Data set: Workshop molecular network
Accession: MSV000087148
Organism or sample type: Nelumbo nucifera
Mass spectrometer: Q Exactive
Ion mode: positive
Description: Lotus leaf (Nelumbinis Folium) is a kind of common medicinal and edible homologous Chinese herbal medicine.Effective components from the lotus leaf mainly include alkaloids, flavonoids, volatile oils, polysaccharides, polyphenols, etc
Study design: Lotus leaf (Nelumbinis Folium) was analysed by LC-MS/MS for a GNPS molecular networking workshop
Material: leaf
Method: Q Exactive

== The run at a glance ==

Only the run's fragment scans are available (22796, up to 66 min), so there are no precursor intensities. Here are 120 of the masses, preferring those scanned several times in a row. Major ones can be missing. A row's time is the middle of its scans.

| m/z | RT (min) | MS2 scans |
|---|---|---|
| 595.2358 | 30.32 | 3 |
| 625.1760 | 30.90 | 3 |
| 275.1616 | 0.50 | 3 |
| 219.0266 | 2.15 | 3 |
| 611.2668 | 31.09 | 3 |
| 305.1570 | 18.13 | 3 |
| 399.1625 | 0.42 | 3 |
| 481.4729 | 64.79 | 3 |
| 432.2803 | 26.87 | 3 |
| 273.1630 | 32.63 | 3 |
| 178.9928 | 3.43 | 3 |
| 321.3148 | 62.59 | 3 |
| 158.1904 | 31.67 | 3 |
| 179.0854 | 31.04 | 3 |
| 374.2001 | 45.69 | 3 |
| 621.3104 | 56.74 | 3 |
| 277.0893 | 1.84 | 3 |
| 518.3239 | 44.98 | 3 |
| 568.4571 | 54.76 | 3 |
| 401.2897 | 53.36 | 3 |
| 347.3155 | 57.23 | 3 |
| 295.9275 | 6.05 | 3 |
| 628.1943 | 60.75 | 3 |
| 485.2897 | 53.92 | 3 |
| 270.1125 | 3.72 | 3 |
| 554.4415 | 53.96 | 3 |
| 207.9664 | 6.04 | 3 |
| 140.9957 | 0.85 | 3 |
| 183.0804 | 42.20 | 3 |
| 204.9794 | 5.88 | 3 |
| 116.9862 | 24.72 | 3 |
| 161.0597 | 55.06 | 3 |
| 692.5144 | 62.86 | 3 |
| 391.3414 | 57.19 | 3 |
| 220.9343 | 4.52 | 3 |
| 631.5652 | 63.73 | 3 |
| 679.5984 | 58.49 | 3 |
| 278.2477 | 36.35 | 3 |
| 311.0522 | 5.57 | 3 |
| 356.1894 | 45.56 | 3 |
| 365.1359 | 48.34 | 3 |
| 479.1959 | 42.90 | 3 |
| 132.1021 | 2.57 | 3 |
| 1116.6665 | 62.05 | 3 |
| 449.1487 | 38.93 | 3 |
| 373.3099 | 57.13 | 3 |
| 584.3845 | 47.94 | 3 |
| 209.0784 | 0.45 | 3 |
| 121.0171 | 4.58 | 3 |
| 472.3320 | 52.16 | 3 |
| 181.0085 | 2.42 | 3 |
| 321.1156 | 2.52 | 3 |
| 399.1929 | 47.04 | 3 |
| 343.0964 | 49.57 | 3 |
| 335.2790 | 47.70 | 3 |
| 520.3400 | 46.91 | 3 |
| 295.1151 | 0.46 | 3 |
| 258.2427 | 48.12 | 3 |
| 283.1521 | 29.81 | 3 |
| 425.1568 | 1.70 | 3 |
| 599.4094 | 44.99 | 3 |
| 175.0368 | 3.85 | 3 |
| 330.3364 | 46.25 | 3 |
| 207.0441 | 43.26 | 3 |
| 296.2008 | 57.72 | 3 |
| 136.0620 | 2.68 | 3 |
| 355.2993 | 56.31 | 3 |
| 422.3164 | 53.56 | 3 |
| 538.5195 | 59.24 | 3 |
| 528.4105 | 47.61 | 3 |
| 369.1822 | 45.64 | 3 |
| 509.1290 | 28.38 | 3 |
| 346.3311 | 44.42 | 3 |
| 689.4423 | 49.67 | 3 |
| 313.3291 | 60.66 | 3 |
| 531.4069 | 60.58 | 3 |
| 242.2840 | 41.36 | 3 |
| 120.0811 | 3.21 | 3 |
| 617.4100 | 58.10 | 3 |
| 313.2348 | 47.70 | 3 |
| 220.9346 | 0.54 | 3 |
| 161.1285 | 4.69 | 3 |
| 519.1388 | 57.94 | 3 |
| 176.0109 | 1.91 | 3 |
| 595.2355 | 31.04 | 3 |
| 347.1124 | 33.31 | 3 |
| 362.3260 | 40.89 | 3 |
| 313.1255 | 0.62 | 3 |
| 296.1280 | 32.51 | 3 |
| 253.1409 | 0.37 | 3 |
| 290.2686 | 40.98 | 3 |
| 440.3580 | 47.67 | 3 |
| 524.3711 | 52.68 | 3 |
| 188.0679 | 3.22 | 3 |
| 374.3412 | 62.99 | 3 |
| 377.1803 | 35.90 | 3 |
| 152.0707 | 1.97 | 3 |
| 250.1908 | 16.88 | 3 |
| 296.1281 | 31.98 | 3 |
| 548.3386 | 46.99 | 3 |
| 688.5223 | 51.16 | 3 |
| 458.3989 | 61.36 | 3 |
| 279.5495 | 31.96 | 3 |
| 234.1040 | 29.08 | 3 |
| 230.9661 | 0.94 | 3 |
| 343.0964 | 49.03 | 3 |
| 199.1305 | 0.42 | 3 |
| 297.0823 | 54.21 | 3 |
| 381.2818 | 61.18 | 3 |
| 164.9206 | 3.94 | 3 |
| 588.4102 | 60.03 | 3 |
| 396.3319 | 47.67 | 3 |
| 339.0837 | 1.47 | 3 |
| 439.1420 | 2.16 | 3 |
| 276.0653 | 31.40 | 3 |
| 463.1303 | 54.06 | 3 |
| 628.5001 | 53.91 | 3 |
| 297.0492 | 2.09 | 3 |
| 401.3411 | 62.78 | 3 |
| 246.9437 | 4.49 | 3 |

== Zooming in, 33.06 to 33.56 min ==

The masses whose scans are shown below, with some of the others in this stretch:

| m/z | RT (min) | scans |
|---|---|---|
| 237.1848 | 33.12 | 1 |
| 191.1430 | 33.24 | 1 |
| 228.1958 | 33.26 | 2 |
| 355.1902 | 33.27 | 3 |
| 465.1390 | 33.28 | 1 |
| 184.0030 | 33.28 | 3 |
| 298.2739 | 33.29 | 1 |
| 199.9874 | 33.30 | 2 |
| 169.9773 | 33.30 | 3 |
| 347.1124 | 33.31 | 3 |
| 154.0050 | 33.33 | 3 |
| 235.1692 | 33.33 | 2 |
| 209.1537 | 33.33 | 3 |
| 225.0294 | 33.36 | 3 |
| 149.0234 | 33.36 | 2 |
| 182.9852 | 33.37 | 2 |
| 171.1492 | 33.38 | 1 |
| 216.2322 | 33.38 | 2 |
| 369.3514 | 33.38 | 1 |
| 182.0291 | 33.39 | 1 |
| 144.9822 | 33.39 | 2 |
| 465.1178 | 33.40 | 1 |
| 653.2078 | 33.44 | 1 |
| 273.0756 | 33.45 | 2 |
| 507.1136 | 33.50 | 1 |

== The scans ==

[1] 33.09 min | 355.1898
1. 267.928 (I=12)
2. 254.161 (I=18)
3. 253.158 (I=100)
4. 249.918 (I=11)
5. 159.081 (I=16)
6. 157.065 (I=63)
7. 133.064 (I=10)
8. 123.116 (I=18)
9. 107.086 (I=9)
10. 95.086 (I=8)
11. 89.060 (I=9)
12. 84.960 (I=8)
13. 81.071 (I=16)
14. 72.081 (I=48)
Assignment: Ion C22H27O4+, likely [M+H]+ of C22H26O4; structure open. Estimated probability 0.93. Likely class: Steroids and steroid derivatives.
Ranked candidates for C22H26O4 [M+H]+:
  CC(=O)Oc1ccc2c(c1)CCC1C2=CCC2(C)C(OC(C)=O)CCC12: 22%
  something else: 78%
Peak assignments:
  81.071 C6H9+
  95.086 C7H11+
  107.086 C8H11+
  123.116 C9H15+
  133.064 C9H9O+
  157.065 C11H9O+ (C11H18O3 lost)
  159.081 C11H11O+ (C11H16O3 lost)
  253.158 C18H21O+ (C4H6O3 lost)

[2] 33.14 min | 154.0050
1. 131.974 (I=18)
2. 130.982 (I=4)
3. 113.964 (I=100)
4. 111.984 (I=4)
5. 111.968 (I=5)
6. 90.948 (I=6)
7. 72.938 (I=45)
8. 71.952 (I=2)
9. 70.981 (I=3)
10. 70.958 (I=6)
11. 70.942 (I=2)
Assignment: Likely inorganic or metal-containing ion. Estimated probability 0.80.

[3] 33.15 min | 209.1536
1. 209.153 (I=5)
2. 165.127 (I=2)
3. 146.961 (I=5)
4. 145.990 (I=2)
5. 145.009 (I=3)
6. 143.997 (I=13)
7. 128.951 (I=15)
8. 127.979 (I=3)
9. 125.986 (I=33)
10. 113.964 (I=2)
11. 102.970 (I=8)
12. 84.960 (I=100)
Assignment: Tentative composition C13H21O2+. This spectrum alone may not be enough to confirm it. Much of the strong signal is not assigned to this ion.

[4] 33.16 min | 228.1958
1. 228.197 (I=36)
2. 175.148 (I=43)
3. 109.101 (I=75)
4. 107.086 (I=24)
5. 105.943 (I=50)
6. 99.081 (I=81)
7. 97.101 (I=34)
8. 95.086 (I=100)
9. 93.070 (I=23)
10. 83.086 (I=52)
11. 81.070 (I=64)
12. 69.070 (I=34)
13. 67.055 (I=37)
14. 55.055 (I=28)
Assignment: Ion C13H26NO2+, likely [M+NH4]+ of C13H22O2; structure open. Estimated probability 0.91.
Peak assignments:
  55.055 C4H7+ (C9H19NO2 lost)
  67.055 C5H7+ (C8H19NO2 lost)
  69.070 C5H9+ (C8H17NO2 lost)
  81.070 C6H9+ (C7H17NO2 lost)
  83.086 C6H11+ (C7H15NO2 lost)
  93.070 C7H9+
  95.086 C7H11+ (C6H15NO2 lost)
  97.101 C7H13+ (C6H13NO2 lost)
  99.081 C6H11O+ (C7H15NO lost)
  107.086 C8H11+
  109.101 C8H13+ (C5H13NO2 lost)
  175.148 C13H19+ (2 H2O + NH3 lost)
  228.197 precursor

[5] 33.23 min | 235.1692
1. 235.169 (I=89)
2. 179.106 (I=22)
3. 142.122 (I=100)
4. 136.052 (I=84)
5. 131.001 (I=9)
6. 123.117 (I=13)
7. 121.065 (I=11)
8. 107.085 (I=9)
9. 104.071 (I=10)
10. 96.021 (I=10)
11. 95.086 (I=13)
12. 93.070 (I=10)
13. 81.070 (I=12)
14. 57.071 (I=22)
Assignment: Ion C15H23O2+, likely [M+H]+ of C15H22O2; structure open. Estimated probability 0.73.
Peak assignments:
  57.071 C4H9+ (C11H14O2 lost)
  81.070 C6H9+ (C9H14O2 lost)
  93.070 C7H9+ (C8H14O2 lost)
  95.086 C7H11+ (C8H12O2 lost)
  107.085 C8H11+ (C7H12O2 lost)
  121.065 C8H9O+ (C7H14O lost)
  123.117 C9H15+ (C6H8O2 lost)
  136.052 C8H8O2+•
  179.106 C11H15O2+ (C4H8 lost)
  235.169 precursor

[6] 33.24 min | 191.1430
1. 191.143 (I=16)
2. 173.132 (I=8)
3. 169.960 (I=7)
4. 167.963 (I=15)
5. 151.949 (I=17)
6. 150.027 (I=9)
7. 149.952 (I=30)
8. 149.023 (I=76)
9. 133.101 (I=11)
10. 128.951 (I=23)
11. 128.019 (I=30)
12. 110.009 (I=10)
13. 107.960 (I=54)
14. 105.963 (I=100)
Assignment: Tentative composition C13H19O+. Much of the strong signal is not assigned to this ion.

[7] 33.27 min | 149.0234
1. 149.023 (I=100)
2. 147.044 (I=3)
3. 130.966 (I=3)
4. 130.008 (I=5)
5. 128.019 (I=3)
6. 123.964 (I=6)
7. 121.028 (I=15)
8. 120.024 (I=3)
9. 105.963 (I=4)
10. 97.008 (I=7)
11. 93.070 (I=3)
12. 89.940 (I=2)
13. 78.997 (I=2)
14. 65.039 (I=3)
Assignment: Ion formula C8H5O3+; adduct and structure open.

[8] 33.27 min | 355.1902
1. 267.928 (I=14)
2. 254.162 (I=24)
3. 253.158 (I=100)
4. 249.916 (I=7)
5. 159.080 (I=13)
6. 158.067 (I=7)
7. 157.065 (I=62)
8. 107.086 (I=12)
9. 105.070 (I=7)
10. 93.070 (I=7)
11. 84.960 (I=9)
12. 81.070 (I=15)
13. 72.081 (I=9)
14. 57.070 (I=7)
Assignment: Ion C22H27O4+, likely [M+H]+ of C22H26O4; structure open. Estimated probability 0.95.
Ranked candidates for C22H26O4 [M+H]+:
  CC(=O)Oc1ccc2c(c1)CCC1C2=CCC2(C)C(OC(C)=O)CCC12: 22%
  something else: 78%
Peak assignments:
  57.070 C4H9+
  81.070 C6H9+
  93.070 C7H9+
  105.070 C8H9+
  107.086 C8H11+
  157.065 C11H9O+ (C11H18O3 lost)
  159.080 C11H11O+ (C11H16O3 lost)
  253.158 C18H21O+ (C4H6O3 lost)

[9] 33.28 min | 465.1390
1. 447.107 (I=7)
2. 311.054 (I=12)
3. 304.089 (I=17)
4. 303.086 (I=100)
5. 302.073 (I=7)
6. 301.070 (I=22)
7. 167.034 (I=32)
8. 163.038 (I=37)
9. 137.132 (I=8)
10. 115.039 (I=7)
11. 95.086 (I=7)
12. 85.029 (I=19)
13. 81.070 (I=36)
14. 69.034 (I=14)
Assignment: Ion C22H25O11+, likely [M+H]+ of C22H24O11; structure open. Estimated probability 0.99.
Peak assignments:
  69.034 C4H5O+
  81.070 C6H9+
  85.029 C4H5O2+
  95.086 C7H11+
  115.039 C5H7O3+
  137.132 C10H17+
  163.038 C9H7O3+
  167.034 C8H7O4+
  301.070 C16H13O6+ (C6H12O5 lost)

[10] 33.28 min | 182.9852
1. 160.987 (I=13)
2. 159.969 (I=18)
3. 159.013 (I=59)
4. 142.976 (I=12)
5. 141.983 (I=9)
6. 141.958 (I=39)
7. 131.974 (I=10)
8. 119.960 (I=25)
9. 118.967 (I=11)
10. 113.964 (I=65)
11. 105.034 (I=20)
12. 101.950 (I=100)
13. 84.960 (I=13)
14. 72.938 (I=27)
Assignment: Likely inorganic or metal-containing ion. Estimated probability 0.80.

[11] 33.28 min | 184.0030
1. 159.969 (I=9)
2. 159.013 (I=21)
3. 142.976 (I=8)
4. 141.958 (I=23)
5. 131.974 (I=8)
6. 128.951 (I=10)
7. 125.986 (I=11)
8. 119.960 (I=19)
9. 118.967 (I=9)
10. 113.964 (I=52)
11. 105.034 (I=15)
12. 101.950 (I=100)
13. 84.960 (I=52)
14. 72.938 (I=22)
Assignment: Likely inorganic or metal-containing ion. Estimated probability 0.80.

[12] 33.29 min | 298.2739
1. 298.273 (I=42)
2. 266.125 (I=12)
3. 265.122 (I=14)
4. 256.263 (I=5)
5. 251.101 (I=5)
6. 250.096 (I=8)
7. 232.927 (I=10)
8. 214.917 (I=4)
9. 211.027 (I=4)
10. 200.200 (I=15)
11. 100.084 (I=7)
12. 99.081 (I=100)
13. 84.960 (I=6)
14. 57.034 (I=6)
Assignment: Ion formula C18H36NO2+; adduct and structure open. Estimated probability 0.99.
Peak assignments:
  57.034 C3H5O+
  99.081 C6H11O+ (C12H25NO lost)
  200.200 C12H26NO+ (C6H10O lost)
  256.263 C16H34NO+ (C2H2O lost)
  298.273 precursor

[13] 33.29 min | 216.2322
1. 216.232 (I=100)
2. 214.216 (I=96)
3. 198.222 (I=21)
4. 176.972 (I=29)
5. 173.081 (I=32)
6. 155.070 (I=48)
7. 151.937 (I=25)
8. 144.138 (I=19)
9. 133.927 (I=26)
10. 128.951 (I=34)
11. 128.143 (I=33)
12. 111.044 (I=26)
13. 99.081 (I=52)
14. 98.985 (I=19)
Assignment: Ion C13H30NO+, likely [M+H]+ of C13H29NO; structure open.

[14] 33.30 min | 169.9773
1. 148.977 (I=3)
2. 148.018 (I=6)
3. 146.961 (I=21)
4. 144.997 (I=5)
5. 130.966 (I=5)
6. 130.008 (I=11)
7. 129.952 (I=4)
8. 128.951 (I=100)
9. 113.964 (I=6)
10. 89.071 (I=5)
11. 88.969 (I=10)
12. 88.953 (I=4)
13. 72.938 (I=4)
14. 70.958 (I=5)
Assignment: Likely inorganic or metal-containing ion. Estimated probability 0.80.

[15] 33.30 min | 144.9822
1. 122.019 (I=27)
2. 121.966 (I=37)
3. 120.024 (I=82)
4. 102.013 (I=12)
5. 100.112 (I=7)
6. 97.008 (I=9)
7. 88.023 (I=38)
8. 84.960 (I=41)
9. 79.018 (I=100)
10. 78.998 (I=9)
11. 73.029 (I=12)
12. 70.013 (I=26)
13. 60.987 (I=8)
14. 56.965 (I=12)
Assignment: Precursor loses C2H4O2 to 84.960.

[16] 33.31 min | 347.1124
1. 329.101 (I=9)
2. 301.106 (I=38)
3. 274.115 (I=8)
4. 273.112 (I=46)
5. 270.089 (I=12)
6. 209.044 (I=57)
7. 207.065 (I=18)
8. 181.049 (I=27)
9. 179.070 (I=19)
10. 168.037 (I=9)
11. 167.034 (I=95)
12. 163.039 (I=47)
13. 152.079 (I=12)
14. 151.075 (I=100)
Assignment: [M+H]+ of C18H18O7; a weak lead is COc1cc(O)c2c(c1)OC(c1ccc(OC)c(OC)c1)C(O)C2=O or something close to it. Estimated probability 0.51.
Ranked candidates for C18H18O7 [M+H]+:
  COc1cc(O)c2c(c1)OC(c1ccc(OC)c(OC)c1)C(O)C2=O: 15%
  something else: 85%
Peak assignments:
  151.075 C9H11O2+ (C9H8O5 lost)
  163.039 C9H7O3+ (C9H12O4 lost)
  167.034 C8H7O4+ (C10H12O3 lost)
  179.070 C10H11O3+ (C8H8O4 lost)
  181.049 C9H9O4+ (C9H10O3 lost)
  207.065 C11H11O4+ (C7H8O3 lost)
  209.044 C10H9O5+ (C8H10O2 lost)
  270.089 C16H14O4+•
  273.112 C16H17O4+ (C2H2O3 lost)
  301.106 C17H17O5+ (CH2O2 lost)

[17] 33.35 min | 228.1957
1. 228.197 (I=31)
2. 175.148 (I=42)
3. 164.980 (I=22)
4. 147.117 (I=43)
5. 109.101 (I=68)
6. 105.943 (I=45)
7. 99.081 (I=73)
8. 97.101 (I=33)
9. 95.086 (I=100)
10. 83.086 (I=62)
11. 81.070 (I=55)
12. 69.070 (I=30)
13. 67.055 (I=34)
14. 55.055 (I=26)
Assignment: Ion formula C13H26NO2+; adduct and structure open. Estimated probability 1.00.
Peak assignments:
  55.055 C4H7+ (C9H19NO2 lost)
  67.055 C5H7+ (C8H19NO2 lost)
  69.070 C5H9+ (C8H17NO2 lost)
  81.070 C6H9+ (C7H17NO2 lost)
  83.086 C6H11+ (C7H15NO2 lost)
  95.086 C7H11+ (C6H15NO2 lost)
  97.101 C7H13+ (C6H13NO2 lost)
  99.081 C6H11O+ (C7H15NO lost)
  109.101 C8H13+ (C5H13NO2 lost)
  147.117 C11H15+
  175.148 C13H19+ (2 H2O + NH3 lost)
  228.197 precursor

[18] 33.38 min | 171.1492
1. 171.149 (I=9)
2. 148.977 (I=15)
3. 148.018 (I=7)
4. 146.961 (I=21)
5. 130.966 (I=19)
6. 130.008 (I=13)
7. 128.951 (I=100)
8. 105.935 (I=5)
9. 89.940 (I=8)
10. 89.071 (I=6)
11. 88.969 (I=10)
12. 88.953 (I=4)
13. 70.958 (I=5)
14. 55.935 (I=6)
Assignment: Tentative composition C9H19N2O+. This scan alone may not settle the call. Much of the strong signal is not assigned to this ion.

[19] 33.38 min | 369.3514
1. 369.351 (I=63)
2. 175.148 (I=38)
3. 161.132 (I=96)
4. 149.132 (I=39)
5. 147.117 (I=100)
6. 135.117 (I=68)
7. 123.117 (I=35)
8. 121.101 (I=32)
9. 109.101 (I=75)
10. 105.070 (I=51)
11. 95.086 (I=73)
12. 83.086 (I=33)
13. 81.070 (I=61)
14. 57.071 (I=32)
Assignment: Ion formula C27H45+; adduct and structure open. Estimated probability 1.00.
Peak assignments:
  57.071 C4H9+
  81.070 C6H9+
  83.086 C6H11+
  95.086 C7H11+
  105.070 C8H9+
  109.101 C8H13+
  121.101 C9H13+
  123.117 C9H15+
  135.117 C10H15+
  147.117 C11H15+
  149.132 C11H17+
  161.132 C12H17+
  175.148 C13H19+ (C14H26 lost)
  369.351 precursor

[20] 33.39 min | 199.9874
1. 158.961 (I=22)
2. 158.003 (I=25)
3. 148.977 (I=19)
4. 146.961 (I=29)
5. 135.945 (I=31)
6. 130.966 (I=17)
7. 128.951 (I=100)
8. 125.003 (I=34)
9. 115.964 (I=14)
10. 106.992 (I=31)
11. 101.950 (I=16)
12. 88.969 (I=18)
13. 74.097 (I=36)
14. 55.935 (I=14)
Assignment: Likely inorganic or metal-containing ion. Estimated probability 0.80.

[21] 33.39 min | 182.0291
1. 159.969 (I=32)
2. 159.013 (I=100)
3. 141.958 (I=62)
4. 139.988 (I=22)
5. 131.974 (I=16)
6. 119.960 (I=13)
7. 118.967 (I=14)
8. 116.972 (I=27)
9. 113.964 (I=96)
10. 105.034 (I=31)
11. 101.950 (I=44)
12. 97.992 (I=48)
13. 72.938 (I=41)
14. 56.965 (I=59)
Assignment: Likely inorganic or metal-containing ion. Estimated probability 0.80.

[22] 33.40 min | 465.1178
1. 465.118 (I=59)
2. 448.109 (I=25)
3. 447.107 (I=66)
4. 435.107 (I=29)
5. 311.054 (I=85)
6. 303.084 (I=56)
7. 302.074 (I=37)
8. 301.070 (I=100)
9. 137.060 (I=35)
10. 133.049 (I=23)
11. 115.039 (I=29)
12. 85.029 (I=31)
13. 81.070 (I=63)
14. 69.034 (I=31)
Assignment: Ion C25H21O9+, likely [M+H]+ of C25H20O9; structure open. Estimated probability 0.92.
Peak assignments:
  69.034 C4H5O+
  81.070 C6H9+
  85.029 C4H5O2+
  115.039 C5H7O3+
  133.049 C5H9O4+
  137.060 C8H9O2+
  301.070 C16H13O6+ (C9H8O3 lost)
  311.054 C17H11O6+ (C8H10O3 lost)
  435.107 C24H19O8+ (CH2O lost)
  447.107 C25H19O8+ (H2O lost)
  465.118 precursor

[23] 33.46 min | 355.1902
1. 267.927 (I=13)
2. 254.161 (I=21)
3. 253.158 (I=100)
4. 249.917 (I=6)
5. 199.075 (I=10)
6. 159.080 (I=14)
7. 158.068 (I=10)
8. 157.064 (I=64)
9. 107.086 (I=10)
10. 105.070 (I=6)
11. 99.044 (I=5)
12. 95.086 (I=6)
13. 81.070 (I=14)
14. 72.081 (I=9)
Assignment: Ion C22H27O4+, likely [M+H]+ of C22H26O4; structure open. Estimated probability 0.95.
Ranked candidates for C22H26O4 [M+H]+:
  CC(=O)Oc1ccc2c(c1)CCC1C2=CCC2(C)C(OC(C)=O)CCC12: 22%
  something else: 78%
Peak assignments:
  81.070 C6H9+
  95.086 C7H11+
  99.044 C5H7O2+
  105.070 C8H9+
  107.086 C8H11+
  157.064 C11H9O+ (C11H18O3 lost)
  159.080 C11H11O+ (C11H16O3 lost)
  199.075 C13H11O2+ (C9H16O2 lost)
  253.158 C18H21O+ (C4H6O3 lost)

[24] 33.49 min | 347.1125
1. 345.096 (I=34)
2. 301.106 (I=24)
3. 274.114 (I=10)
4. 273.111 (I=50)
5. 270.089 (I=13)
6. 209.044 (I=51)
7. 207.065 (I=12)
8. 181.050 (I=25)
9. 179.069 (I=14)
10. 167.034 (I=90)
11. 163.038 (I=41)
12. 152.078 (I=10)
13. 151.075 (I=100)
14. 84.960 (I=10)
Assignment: [M+H]+ of C18H18O7; a weak lead is COc1cc(O)c2c(c1)OC(c1ccc(OC)c(OC)c1)C(O)C2=O or something close to it. Estimated probability 0.51.
Ranked candidates for C18H18O7 [M+H]+:
  COc1cc(O)c2c(c1)OC(c1ccc(OC)c(OC)c1)C(O)C2=O: 15%
  something else: 85%
Peak assignments:
  151.075 C9H11O2+ (C9H8O5 lost)
  163.038 C9H7O3+ (C9H12O4 lost)
  167.034 C8H7O4+ (C10H12O3 lost)
  181.050 C9H9O4+ (C9H10O3 lost)
  207.065 C11H11O4+ (C7H8O3 lost)
  209.044 C10H9O5+ (C8H10O2 lost)
  270.089 C16H14O4+•

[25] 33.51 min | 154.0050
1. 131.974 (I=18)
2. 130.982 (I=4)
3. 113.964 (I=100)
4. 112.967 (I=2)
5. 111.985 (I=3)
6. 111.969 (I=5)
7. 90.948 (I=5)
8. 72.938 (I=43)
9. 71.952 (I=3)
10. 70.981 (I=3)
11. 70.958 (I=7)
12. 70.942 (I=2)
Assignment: Likely inorganic or metal-containing ion. Estimated probability 0.80.

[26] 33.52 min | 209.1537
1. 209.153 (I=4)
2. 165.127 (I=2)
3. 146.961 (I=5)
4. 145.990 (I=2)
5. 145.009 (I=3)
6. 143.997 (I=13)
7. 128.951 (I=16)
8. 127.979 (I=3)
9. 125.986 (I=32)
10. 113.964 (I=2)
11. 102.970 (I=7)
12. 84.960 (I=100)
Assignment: Tentative composition C13H21O2+. This spectrum alone may not be enough to confirm it. Much of the strong signal is not assigned to this ion.

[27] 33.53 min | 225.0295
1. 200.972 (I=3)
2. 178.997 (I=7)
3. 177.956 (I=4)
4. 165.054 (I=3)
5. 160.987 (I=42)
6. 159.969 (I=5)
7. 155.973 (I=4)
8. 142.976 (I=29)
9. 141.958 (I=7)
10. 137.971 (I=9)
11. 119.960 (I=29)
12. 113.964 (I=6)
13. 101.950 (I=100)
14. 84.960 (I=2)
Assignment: Likely inorganic or metal-containing ion. Estimated probability 0.80.

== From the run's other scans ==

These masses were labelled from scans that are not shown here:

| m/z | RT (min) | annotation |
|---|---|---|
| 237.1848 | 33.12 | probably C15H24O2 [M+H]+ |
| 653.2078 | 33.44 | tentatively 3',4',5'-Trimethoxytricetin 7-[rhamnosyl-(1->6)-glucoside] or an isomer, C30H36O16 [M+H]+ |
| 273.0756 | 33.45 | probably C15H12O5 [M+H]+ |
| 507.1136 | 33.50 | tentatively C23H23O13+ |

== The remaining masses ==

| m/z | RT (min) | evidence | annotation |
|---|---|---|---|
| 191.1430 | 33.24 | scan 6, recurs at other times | tentatively C13H19O+ (the spectrum may be mixed) (perhaps background, or a peak's tail) |
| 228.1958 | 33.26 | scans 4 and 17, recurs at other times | probably C13H22O2 [M+NH4]+ (perhaps background, or a peak's tail) |
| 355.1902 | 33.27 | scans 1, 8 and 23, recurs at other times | probably C22H26O4 [M+H]+ (perhaps background, or a peak's tail) |
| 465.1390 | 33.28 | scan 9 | probably C22H24O11 [M+H]+ |
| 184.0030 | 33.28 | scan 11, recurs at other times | probably an inorganic or metal-containing ion (perhaps background, or a peak's tail) |
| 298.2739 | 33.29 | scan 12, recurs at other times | C18H36NO2+ (perhaps background, or a peak's tail) |
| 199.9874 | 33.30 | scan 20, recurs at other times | probably an inorganic or metal-containing ion (perhaps background, or a peak's tail) |
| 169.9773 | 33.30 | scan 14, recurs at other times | probably an inorganic or metal-containing ion (perhaps background, or a peak's tail) |
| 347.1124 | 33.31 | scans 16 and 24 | tentatively COc1cc(O)c2c(c1)OC(c1ccc(OC)c(OC)c1)C(O)C2=O or an isomer, C18H18O7 [M+H]+ |
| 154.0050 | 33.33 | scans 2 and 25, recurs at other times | probably an inorganic or metal-containing ion (perhaps background, or a peak's tail) |
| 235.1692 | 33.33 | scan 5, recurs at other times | probably C15H22O2 [M+H]+ (perhaps background, or a peak's tail) |
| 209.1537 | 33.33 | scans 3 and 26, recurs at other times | tentatively C13H21O2+ (the spectrum may be mixed) (perhaps background, or a peak's tail) |
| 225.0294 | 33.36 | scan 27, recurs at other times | probably an inorganic or metal-containing ion (perhaps background, or a peak's tail) |
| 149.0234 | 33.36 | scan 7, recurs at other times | probably C8H5O3+ (perhaps background, or a peak's tail) |
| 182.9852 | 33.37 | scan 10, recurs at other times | probably an inorganic or metal-containing ion (perhaps background, or a peak's tail) |
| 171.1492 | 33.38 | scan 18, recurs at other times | tentatively C9H19N2O+ (the spectrum may be mixed) (perhaps background, or a peak's tail) |
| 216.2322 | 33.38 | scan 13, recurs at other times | probably C13H29NO [M+H]+ (perhaps background, or a peak's tail) |
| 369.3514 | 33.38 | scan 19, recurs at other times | C27H45+ (perhaps background, or a peak's tail) |
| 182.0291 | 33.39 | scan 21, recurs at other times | probably an inorganic or metal-containing ion (perhaps background, or a peak's tail) |
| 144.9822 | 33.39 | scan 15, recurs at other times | no label (perhaps background, or a peak's tail) |
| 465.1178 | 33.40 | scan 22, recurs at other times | probably C25H20O9 [M+H]+ (perhaps background, or a peak's tail) |